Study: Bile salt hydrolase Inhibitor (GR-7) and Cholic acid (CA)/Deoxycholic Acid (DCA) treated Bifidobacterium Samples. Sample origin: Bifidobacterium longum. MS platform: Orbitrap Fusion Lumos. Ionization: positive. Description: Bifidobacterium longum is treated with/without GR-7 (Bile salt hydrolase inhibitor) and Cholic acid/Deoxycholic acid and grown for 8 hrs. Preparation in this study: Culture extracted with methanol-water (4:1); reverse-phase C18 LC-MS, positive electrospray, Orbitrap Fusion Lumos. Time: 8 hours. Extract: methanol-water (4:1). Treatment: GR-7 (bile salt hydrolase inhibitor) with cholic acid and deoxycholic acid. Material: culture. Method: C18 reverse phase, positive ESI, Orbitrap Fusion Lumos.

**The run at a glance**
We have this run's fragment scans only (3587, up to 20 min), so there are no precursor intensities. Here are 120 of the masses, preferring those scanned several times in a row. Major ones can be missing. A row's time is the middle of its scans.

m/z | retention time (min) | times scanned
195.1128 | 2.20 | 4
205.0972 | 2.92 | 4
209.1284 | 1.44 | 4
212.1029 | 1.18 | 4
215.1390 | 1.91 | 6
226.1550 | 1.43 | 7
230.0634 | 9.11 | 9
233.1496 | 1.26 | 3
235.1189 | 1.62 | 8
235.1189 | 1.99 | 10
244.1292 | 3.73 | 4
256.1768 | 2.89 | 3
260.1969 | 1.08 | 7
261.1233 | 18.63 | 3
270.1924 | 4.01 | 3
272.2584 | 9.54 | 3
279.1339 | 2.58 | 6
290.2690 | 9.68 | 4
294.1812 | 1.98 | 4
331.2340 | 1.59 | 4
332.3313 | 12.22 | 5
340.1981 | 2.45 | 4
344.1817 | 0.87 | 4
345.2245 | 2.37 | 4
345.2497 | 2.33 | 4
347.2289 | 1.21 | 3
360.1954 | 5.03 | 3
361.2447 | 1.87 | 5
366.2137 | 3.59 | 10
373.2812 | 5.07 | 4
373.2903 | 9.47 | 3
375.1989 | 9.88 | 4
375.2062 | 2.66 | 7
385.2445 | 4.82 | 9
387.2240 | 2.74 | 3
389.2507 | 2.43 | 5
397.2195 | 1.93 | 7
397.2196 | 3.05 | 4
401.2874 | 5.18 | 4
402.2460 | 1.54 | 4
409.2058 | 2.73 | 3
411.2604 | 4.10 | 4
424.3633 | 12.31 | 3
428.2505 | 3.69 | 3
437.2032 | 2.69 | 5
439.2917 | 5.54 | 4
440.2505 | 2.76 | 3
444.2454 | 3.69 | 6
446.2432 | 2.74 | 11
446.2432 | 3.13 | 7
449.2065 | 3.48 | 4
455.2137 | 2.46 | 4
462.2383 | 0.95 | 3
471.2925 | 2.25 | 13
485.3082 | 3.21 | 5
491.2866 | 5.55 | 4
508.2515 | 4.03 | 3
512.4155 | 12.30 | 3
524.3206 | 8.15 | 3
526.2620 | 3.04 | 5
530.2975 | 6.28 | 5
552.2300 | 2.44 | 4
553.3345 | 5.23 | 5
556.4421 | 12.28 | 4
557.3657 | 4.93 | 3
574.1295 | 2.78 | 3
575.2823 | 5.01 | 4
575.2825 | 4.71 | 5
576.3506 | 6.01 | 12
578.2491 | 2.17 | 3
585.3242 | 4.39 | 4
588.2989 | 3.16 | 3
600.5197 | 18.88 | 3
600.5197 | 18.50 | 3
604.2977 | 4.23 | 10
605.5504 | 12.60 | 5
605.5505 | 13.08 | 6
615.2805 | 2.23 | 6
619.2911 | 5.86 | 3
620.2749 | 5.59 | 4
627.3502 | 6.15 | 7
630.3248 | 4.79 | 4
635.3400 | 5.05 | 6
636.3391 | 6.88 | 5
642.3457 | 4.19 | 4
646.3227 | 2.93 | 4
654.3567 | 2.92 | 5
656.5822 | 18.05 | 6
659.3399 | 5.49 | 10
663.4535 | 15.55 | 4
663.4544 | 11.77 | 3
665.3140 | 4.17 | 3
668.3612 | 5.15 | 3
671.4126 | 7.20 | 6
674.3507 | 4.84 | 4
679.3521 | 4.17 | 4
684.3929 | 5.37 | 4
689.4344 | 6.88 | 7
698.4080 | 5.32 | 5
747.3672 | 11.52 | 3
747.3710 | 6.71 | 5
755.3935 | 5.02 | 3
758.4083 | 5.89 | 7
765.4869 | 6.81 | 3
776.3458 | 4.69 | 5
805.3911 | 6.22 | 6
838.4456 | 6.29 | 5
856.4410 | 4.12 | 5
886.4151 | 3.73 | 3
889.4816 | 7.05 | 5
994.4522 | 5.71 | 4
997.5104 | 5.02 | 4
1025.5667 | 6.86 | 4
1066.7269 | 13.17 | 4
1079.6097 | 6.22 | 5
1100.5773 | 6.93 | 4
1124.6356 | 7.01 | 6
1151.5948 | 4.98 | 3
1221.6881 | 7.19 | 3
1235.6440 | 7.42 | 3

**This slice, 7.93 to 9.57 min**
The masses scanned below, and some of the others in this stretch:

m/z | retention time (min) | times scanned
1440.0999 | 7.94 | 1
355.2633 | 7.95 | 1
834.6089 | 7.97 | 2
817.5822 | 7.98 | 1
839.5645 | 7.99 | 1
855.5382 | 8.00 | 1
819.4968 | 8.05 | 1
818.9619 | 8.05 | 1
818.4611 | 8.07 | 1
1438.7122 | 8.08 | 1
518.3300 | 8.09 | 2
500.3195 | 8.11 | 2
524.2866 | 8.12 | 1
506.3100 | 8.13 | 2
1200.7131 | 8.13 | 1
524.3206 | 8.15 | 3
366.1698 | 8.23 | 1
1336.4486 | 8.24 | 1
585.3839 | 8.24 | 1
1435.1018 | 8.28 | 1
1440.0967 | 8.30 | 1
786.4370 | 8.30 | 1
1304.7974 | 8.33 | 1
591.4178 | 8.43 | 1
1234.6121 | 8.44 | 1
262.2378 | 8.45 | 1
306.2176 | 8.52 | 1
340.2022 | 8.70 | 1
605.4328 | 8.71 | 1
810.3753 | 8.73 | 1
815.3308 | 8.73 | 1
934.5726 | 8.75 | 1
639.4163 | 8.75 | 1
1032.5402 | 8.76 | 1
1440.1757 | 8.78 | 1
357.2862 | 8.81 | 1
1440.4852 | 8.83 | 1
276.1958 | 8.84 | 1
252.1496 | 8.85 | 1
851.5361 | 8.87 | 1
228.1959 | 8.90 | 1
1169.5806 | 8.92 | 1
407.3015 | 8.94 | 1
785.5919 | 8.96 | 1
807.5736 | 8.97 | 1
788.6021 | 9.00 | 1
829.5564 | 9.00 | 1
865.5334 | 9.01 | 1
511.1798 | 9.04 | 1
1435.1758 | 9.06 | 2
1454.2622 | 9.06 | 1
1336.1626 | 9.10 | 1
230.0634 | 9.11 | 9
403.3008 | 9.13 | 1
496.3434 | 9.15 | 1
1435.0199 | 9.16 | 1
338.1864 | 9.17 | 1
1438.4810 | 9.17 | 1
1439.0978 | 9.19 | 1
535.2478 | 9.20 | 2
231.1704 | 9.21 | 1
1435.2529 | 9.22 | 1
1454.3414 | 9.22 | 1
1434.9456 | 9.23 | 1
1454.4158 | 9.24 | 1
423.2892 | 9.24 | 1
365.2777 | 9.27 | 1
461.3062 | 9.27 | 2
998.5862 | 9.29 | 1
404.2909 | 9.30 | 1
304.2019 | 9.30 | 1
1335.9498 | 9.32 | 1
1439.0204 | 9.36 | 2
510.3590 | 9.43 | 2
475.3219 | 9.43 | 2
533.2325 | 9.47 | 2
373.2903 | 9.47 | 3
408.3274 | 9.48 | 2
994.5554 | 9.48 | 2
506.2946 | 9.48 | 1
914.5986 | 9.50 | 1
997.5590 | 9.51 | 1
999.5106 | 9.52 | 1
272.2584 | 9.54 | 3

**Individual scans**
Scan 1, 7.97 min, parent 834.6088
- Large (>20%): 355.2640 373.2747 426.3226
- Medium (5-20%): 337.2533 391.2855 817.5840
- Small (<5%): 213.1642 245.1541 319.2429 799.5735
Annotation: The ion is C48H84NO10+.

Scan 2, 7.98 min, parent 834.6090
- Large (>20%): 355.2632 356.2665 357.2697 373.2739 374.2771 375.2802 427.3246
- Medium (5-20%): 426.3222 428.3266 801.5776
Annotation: Ion formula probably C48H84NO10+.

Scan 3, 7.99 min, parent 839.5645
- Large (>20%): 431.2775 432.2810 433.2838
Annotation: The ion is C48H80NaO10+. (p = 0.99).
Annotated peaks:
432.2810 = C33H36+•
431.2775 = C24H40NaO5+

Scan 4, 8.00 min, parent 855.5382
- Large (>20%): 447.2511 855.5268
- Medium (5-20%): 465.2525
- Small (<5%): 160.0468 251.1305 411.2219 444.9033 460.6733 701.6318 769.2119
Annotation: The ion is C48H80KO10+. Another ion of the same compound would help confirm this. (p = 0.96).
Annotated peaks:
447.2511 = C24H40KO5+
411.2219 = C18H35O10+

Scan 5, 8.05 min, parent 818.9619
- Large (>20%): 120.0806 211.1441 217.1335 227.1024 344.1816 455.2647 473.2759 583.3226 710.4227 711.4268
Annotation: Small ions: 120.0806 C8H10N+.

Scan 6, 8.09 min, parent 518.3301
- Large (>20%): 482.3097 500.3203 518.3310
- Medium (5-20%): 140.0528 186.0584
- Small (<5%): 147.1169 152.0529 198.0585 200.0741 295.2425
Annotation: Ion formula probably C30H48NO4S+. (p = 0.81).
Annotated peaks:
518.3310 = C30H48NO4S+ (precursor)
500.3203 = C30H46NO3S+ (H2O lost)
482.3097 = C30H44NO2S+ (2 H2O lost)
295.2425 = C22H31+
200.0741 = C9H14NO2S+
198.0585 = C9H12NO2S+
186.0584 = C8H12NO2S+
152.0529 = C8H10NS+
140.0528 = C7H10NS+

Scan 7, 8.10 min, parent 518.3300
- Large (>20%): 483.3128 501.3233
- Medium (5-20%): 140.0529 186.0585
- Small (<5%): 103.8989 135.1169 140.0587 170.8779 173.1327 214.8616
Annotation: Ion formula probably C30H48NO4S+. This scan alone may not settle the call.

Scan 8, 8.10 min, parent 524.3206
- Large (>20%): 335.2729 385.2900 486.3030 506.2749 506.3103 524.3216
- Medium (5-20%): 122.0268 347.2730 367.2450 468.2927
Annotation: Neutral losses: H2O to 506.3103.

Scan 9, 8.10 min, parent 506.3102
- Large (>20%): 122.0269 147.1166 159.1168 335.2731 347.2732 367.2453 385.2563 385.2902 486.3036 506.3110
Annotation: Neutral losses: HF to 486.3036. Small ions: 159.1168 C12H15+, 147.1166 C11H15+.

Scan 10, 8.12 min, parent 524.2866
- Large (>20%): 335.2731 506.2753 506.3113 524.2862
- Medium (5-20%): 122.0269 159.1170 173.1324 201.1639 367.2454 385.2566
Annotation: Ranked ion formulas (unconfirmed): C22H47NNaO9S+ 0.25; C28H46NO4S2+ 0.18. Neutral losses: H2O to 506.2753. Small ions: 173.1324 C13H17+, 159.1170 C12H15+.

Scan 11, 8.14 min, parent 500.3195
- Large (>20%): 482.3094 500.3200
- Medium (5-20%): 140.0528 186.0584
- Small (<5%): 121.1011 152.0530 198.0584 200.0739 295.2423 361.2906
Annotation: Ion formula probably C30H46NO3S+. Another ion of the same compound would help confirm this. (p = 0.78).
Annotated peaks:
500.3200 = C30H46NO3S+ (precursor)
482.3094 = C30H44NO2S+ (H2O lost)
295.2423 = C22H31+
200.0739 = C9H14NO2S+
198.0584 = C9H12NO2S+
186.0584 = C8H12NO2S+
152.0530 = C8H10NS+
140.0528 = C7H10NS+
121.1011 = C9H13+

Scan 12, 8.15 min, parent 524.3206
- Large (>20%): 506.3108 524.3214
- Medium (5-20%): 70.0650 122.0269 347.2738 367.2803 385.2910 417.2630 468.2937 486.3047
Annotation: Level 4: C27H40F3N5O2 | [M+H]+.
Annotated peaks:
524.3214 = C27H41F3N5O2+ (precursor)
506.3108 = C27H39F3N5O+ (H2O lost)
70.0650 = C4H8N+

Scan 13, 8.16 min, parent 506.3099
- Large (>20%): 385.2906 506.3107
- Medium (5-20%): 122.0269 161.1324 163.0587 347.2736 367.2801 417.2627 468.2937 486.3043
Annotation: Appears at about the same time as scan 12, and the two masses fit one molecule, C27H40F3N5O2, as [M+H]+ there and [M+H-H2O]+ here. From this scan alone: Neutral losses: HF to 486.3043. Small ions: 161.1324 C12H17+.

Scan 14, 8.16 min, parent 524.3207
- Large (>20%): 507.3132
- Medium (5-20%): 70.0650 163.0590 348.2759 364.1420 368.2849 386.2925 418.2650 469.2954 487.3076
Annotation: Small ions: 70.0650 C4H8N+.

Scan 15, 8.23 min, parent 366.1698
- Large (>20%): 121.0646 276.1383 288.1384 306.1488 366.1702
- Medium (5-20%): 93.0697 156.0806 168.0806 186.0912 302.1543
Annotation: The ion is C22H24NO4+. (p = 0.95).
Annotated peaks:
366.1702 = C22H24NO4+ (precursor)
306.1488 = C20H20NO2+ (C2H4O2 lost)
302.1543 = C21H20NO+ (CH2O2 + H2O lost)
288.1384 = C20H18NO+ (C2H6O3 lost)
276.1383 = C19H18NO+ (C3H6O3 lost)
186.0912 = C12H12NO+
168.0806 = C12H10N+
156.0806 = C11H10N+
121.0646 = C8H9O+
93.0697 = C7H9+

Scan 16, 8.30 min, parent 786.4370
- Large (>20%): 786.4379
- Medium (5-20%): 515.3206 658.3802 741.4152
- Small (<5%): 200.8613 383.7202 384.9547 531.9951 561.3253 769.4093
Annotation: Neutral losses: NH3 to 769.4093, CH3NO to 741.4152.

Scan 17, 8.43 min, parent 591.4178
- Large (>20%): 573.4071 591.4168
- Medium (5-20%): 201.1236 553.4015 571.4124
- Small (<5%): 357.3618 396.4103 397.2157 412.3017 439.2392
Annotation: Neutral losses: H2O to 573.4071, HF to 571.4124.

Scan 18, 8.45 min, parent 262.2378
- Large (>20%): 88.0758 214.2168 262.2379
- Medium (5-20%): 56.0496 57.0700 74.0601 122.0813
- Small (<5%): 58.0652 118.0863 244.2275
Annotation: The ion is C14H32NO3+. (p = 0.98).
Annotated peaks:
262.2379 = C14H32NO3+ (precursor)
244.2275 = C14H30NO2+ (H2O lost)
214.2168 = C13H28NO+ (CH4O2 lost)
122.0813 = C4H12NO3+
118.0863 = C5H12NO2+
88.0758 = C4H10NO+
74.0601 = C3H8NO+
58.0652 = C3H8N+
57.0700 = C4H9+
56.0496 = C3H6N+

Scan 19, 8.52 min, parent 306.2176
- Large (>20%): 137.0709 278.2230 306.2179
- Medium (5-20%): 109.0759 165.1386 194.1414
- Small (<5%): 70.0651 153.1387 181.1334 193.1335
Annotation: Ion formula probably C17H28N3O2+. (p = 0.68).
Annotated peaks:
306.2179 = C17H28N3O2+ (precursor)
278.2230 = C16H28N3O+ (CO lost)
194.1414 = C11H18N2O+•
193.1335 = C11H17N2O+
181.1334 = C10H17N2O+
165.1386 = C10H17N2+
153.1387 = C9H17N2+
137.0709 = C7H9N2O+
109.0759 = C6H9N2+
70.0651 = C4H8N+

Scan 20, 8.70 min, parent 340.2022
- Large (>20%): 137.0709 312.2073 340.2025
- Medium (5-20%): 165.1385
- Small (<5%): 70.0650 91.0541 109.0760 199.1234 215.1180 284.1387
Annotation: The ion is C20H26N3O2+. (p = 0.98).
Annotated peaks:
340.2025 = C20H26N3O2+ (precursor)
312.2073 = C19H26N3O+ (CO lost)
284.1387 = C16H18N3O2+ (C4H8 lost)
215.1180 = C13H15N2O+
199.1234 = C13H15N2+
165.1385 = C10H17N2+
137.0709 = C7H9N2O+
109.0760 = C6H9N2+
91.0541 = C7H7+
70.0650 = C4H8N+

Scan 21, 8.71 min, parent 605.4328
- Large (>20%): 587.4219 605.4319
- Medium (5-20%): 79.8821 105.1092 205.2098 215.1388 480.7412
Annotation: Ranked ion formulas (unconfirmed): C38H57N2O4+ 0.16. Neutral losses: H2O to 587.4219.

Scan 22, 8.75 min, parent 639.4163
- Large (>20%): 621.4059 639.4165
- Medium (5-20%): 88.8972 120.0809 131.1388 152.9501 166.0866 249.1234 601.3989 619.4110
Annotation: Neutral losses: H2O to 621.4059. Small ions: 166.0866 C9H12NO2+, 120.0809 C8H10N+.

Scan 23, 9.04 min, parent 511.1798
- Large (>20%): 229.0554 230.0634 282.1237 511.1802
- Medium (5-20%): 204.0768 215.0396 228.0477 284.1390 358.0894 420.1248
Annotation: Ranked ion formulas (unconfirmed): C23H28N4NaO8+ 0.10.

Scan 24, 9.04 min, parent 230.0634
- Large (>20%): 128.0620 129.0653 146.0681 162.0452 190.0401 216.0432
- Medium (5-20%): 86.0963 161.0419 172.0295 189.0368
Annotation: The ion is C13H12NOS+. This scan alone may not settle the call. Much of the strong signal is not assigned to this ion.

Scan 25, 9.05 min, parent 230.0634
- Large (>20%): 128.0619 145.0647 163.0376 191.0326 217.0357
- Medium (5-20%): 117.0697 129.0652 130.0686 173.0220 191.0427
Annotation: The ion is C13H12NOS+. This scan alone may not settle the call. Much of the strong signal is not assigned to this ion.

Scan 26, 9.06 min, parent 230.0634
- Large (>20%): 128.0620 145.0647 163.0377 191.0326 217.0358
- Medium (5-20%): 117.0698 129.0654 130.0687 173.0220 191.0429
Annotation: The ion is C13H12NOS+. This scan alone may not settle the call. Much of the strong signal is not assigned to this ion.

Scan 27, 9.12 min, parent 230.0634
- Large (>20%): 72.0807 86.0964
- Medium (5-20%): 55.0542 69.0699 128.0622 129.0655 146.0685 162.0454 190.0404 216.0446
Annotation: The ion is C13H12NOS+. This scan alone may not settle the call.

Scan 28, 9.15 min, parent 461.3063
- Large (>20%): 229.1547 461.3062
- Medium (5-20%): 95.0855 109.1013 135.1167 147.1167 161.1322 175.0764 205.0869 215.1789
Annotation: Small ions: 161.1322 C12H17+, 147.1167 C11H15+, 135.1167 C10H15+, 109.1013 C8H13+, 95.0855 C7H11+.

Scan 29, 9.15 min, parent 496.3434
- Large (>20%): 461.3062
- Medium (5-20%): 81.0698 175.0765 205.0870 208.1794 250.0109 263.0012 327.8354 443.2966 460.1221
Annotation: Neutral losses: H2O + NH3 to 461.3062. Small ions: 81.0698 C6H9+.

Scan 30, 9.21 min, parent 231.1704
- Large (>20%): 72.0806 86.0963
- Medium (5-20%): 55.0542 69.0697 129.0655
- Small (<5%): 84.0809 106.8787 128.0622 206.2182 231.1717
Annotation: [M+H]+ of C11H22N2O3; a weak lead is H-Ile-Val-OH, CCC(C)C(N)C(=O)NC(C(=O)O)C(C)C or something close to it. (p = 0.56). Class: Carboxylic acids and derivatives.
Annotated peaks:
231.1717 = C11H23N2O3+ (precursor)
129.0655 = C5H9N2O2+
86.0963 = C5H12N+
84.0809 = C5H10N+
72.0806 = C4H10N+
69.0697 = C5H9+
55.0542 = C4H7+
Possible structures for C11H22N2O3 [M+H]+ (probability):
H-Ile-Val-OH, CCC(C)C(N)C(=O)NC(C(=O)O)C(C)C, p=0.28
Leucylvaline, CC(C)CC(N)C(=O)NC(C(=O)O)C(C)C, p=0.06
other, p=0.66

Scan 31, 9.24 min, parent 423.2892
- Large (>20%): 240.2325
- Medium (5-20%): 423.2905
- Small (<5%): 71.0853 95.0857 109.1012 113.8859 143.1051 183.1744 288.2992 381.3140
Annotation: [M+H]+ of C20H42N2O5S; probably CCCCCCCCCCCC(=O)NCCC[N+](C)(C)CC(O)CS(=O)(=O)[O-] or a near isomer. (p = 0.76). Class: Fatty Acyls.
Annotated peaks:
423.2905 = C20H43N2O5S+ (precursor)
240.2325 = C15H30NO+

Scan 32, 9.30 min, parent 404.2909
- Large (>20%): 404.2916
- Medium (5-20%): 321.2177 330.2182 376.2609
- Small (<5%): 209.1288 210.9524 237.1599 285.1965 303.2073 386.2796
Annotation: The ion is C23H38N3O3+. (p = 0.95).
Annotated peaks:
404.2916 = C23H38N3O3+ (precursor)
386.2796 = C23H36N3O2+ (H2O lost)
330.2182 = C19H28N3O2+ (C4H10O lost)
321.2177 = C18H29N2O3+ (C5H9N lost)
303.2073 = C18H27N2O2+
285.1965 = C18H25N2O+
237.1599 = C13H21N2O2+
209.1288 = C11H17N2O2+

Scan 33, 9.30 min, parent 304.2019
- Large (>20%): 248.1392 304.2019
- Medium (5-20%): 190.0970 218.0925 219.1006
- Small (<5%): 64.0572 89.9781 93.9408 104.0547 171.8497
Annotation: Ion C17H26N3O2+, likely [M+H]+ of C17H25N3O2; structure open. (p = 0.85).
Annotated peaks:
304.2019 = C17H26N3O2+ (precursor)
248.1392 = C13H18N3O2+ (C4H8 lost)
218.0925 = C11H12N3O2+ (C6H14 lost)
190.0970 = C10H12N3O+

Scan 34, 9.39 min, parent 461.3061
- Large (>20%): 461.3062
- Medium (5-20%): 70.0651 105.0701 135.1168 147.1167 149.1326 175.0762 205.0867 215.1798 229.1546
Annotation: Small ions: 149.1326 C11H17+, 147.1167 C11H15+, 135.1168 C10H15+, 105.0701 C8H9+, 70.0651 C4H8N+.

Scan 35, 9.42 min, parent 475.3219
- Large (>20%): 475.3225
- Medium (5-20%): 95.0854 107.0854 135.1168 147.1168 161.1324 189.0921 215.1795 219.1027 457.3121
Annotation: Neutral losses: H2O to 457.3121. Small ions: 161.1324 C12H17+, 147.1168 C11H15+, 135.1168 C10H15+, 107.0854 C8H11+, 95.0854 C7H11+.

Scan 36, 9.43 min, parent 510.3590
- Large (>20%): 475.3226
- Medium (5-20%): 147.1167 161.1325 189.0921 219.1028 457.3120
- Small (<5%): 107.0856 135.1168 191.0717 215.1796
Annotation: Neutral losses: H2O + NH3 to 475.3226. Small ions: 161.1325 C12H17+, 147.1167 C11H15+.

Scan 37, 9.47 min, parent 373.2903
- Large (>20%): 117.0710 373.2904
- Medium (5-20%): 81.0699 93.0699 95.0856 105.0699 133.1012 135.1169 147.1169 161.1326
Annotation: Small ions: 161.1326 C12H17+, 147.1169 C11H15+, 135.1169 C10H15+, 133.1012 C10H13+, 105.0699 C8H9+, 95.0856 C7H11+, 93.0699 C7H9+, 81.0699 C6H9+.

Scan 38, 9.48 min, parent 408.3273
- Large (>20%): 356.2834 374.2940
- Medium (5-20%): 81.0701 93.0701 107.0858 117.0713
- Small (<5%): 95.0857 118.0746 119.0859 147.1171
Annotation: Small ions: 107.0858 C8H11+, 93.0701 C7H9+, 81.0701 C6H9+.

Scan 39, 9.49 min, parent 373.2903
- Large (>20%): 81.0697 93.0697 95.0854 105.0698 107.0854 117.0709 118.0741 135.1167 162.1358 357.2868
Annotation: Small ions: 135.1167 C10H15+, 107.0854 C8H11+, 105.0698 C8H9+, 95.0854 C7H11+, 93.0697 C7H9+, 81.0697 C6H9+.

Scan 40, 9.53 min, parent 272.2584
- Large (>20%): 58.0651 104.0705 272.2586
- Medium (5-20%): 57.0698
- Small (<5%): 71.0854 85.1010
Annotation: [M+H]+ of C16H33NO2; probably 2-(Dodecyldimethylammonio)acetate, CCCCCCCCCCCC[N+](C)(C)CC(=O)[O-] or a near isomer. (p = 0.82). Class: Carboxylic acids and derivatives.
Annotated peaks:
272.2586 = C16H34NO2+ (precursor)
104.0705 = C4H10NO2+
85.1010 = C6H13+
71.0854 = C5H11+
58.0651 = C3H8N+
57.0698 = C4H9+

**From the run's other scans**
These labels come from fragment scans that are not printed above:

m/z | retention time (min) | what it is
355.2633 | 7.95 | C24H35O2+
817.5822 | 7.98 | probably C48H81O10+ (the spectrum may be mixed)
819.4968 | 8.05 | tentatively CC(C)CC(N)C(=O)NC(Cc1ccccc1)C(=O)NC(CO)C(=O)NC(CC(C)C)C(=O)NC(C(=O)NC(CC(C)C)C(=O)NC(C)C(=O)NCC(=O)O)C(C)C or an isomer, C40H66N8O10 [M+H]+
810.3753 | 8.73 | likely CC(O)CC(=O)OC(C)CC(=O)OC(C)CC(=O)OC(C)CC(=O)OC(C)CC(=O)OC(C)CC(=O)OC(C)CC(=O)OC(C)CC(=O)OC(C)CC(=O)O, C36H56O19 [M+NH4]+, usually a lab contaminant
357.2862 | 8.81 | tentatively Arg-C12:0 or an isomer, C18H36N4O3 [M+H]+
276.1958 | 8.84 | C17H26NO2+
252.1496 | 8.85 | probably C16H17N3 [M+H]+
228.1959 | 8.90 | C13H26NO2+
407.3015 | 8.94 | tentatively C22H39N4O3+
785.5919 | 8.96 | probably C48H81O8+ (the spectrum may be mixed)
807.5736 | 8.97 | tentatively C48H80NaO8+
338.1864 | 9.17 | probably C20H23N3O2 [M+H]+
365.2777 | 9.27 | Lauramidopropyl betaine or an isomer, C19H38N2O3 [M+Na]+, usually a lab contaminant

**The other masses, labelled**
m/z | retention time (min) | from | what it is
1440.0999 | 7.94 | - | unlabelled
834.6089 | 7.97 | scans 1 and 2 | probably C48H84NO10+
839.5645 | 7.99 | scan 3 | C48H80NaO10+
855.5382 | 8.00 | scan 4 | probably C48H80KO10+
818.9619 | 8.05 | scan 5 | unlabelled
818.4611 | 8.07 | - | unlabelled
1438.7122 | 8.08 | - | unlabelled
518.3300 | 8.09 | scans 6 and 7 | tentatively C30H48NO4S+
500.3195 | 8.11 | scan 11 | tentatively C30H46NO3S+
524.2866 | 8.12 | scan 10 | unlabelled
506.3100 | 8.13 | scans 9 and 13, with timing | probably [M+H-H2O]+ of the molecule that gives 524.3206 (C27H40F3N5O2)
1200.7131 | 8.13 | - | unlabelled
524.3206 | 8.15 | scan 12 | probably C27H40F3N5O2 [M+H]+
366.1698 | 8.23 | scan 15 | C22H24NO4+
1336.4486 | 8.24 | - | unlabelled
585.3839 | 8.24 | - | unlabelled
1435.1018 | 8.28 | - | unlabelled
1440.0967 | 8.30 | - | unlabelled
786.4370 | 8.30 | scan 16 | unlabelled
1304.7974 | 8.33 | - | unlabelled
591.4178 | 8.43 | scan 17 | unlabelled
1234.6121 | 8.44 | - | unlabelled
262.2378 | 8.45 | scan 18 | C14H32NO3+
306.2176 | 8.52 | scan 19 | tentatively C17H28N3O2+
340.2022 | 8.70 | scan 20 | C20H26N3O2+
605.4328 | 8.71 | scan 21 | unlabelled
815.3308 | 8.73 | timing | probably [M+Na]+ of the molecule that gives 810.3753 (C36H56O19), usually a lab contaminant
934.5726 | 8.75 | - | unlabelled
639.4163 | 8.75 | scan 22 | unlabelled
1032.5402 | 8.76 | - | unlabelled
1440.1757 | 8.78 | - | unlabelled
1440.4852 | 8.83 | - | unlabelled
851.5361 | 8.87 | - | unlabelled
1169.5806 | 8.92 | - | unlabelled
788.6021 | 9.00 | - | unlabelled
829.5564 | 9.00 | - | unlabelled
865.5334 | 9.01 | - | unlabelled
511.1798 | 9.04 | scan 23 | unlabelled
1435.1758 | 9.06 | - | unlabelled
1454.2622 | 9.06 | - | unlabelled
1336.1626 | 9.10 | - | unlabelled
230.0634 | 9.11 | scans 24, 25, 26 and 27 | probably C13H12NOS+ (the spectrum may be mixed)
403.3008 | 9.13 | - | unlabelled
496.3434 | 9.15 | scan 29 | unlabelled
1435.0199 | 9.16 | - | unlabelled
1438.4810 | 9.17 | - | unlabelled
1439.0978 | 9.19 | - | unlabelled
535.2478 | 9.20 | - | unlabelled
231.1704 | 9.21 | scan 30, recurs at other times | tentatively H-Ile-Val-OH or an isomer, C11H22N2O3 [M+H]+ (perhaps background, or a peak's tail)
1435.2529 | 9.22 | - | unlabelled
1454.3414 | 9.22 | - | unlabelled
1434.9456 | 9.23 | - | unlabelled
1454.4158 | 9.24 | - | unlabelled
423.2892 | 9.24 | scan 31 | likely CCCCCCCCCCCC(=O)NCCC[N+](C)(C)CC(O)CS(=O)(=O)[O-] or an isomer, C20H42N2O5S [M+H]+, usually a lab contaminant
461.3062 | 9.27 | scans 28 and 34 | unlabelled
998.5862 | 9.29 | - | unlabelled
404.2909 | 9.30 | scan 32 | C23H38N3O3+
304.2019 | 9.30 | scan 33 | probably C17H25N3O2 [M+H]+
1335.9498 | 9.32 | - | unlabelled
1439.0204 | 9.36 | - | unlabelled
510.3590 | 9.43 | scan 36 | unlabelled
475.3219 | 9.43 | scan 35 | unlabelled
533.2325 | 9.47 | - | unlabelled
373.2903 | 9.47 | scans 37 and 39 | unlabelled
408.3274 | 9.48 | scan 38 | unlabelled
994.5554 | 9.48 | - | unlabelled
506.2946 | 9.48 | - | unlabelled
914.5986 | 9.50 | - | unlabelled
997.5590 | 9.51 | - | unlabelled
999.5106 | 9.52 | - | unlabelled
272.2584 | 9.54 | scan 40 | likely 2-(Dodecyldimethylammonio)acetate or an isomer, C16H33NO2 [M+H]+, usually a lab contaminant

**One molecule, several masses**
- At 8.15 min, 2 masses probably come from one molecule, C27H40F3N5O2: 524.3206 [M+H]+ and 506.3100 [M+H-H2O]+.
- At 8.73 min, 2 masses probably come from one molecule, likely CC(O)CC(=O)OC(C)CC(=O)OC(C)CC(=O)OC(C)CC(=O)OC(C)CC(=O)OC(C)CC(=O)OC(C)CC(=O)OC(C)CC(=O)OC(C)CC(=O)O (C36H56O19), usually a lab contaminant: 810.3753 [M+NH4]+ and 815.3308 [M+Na]+.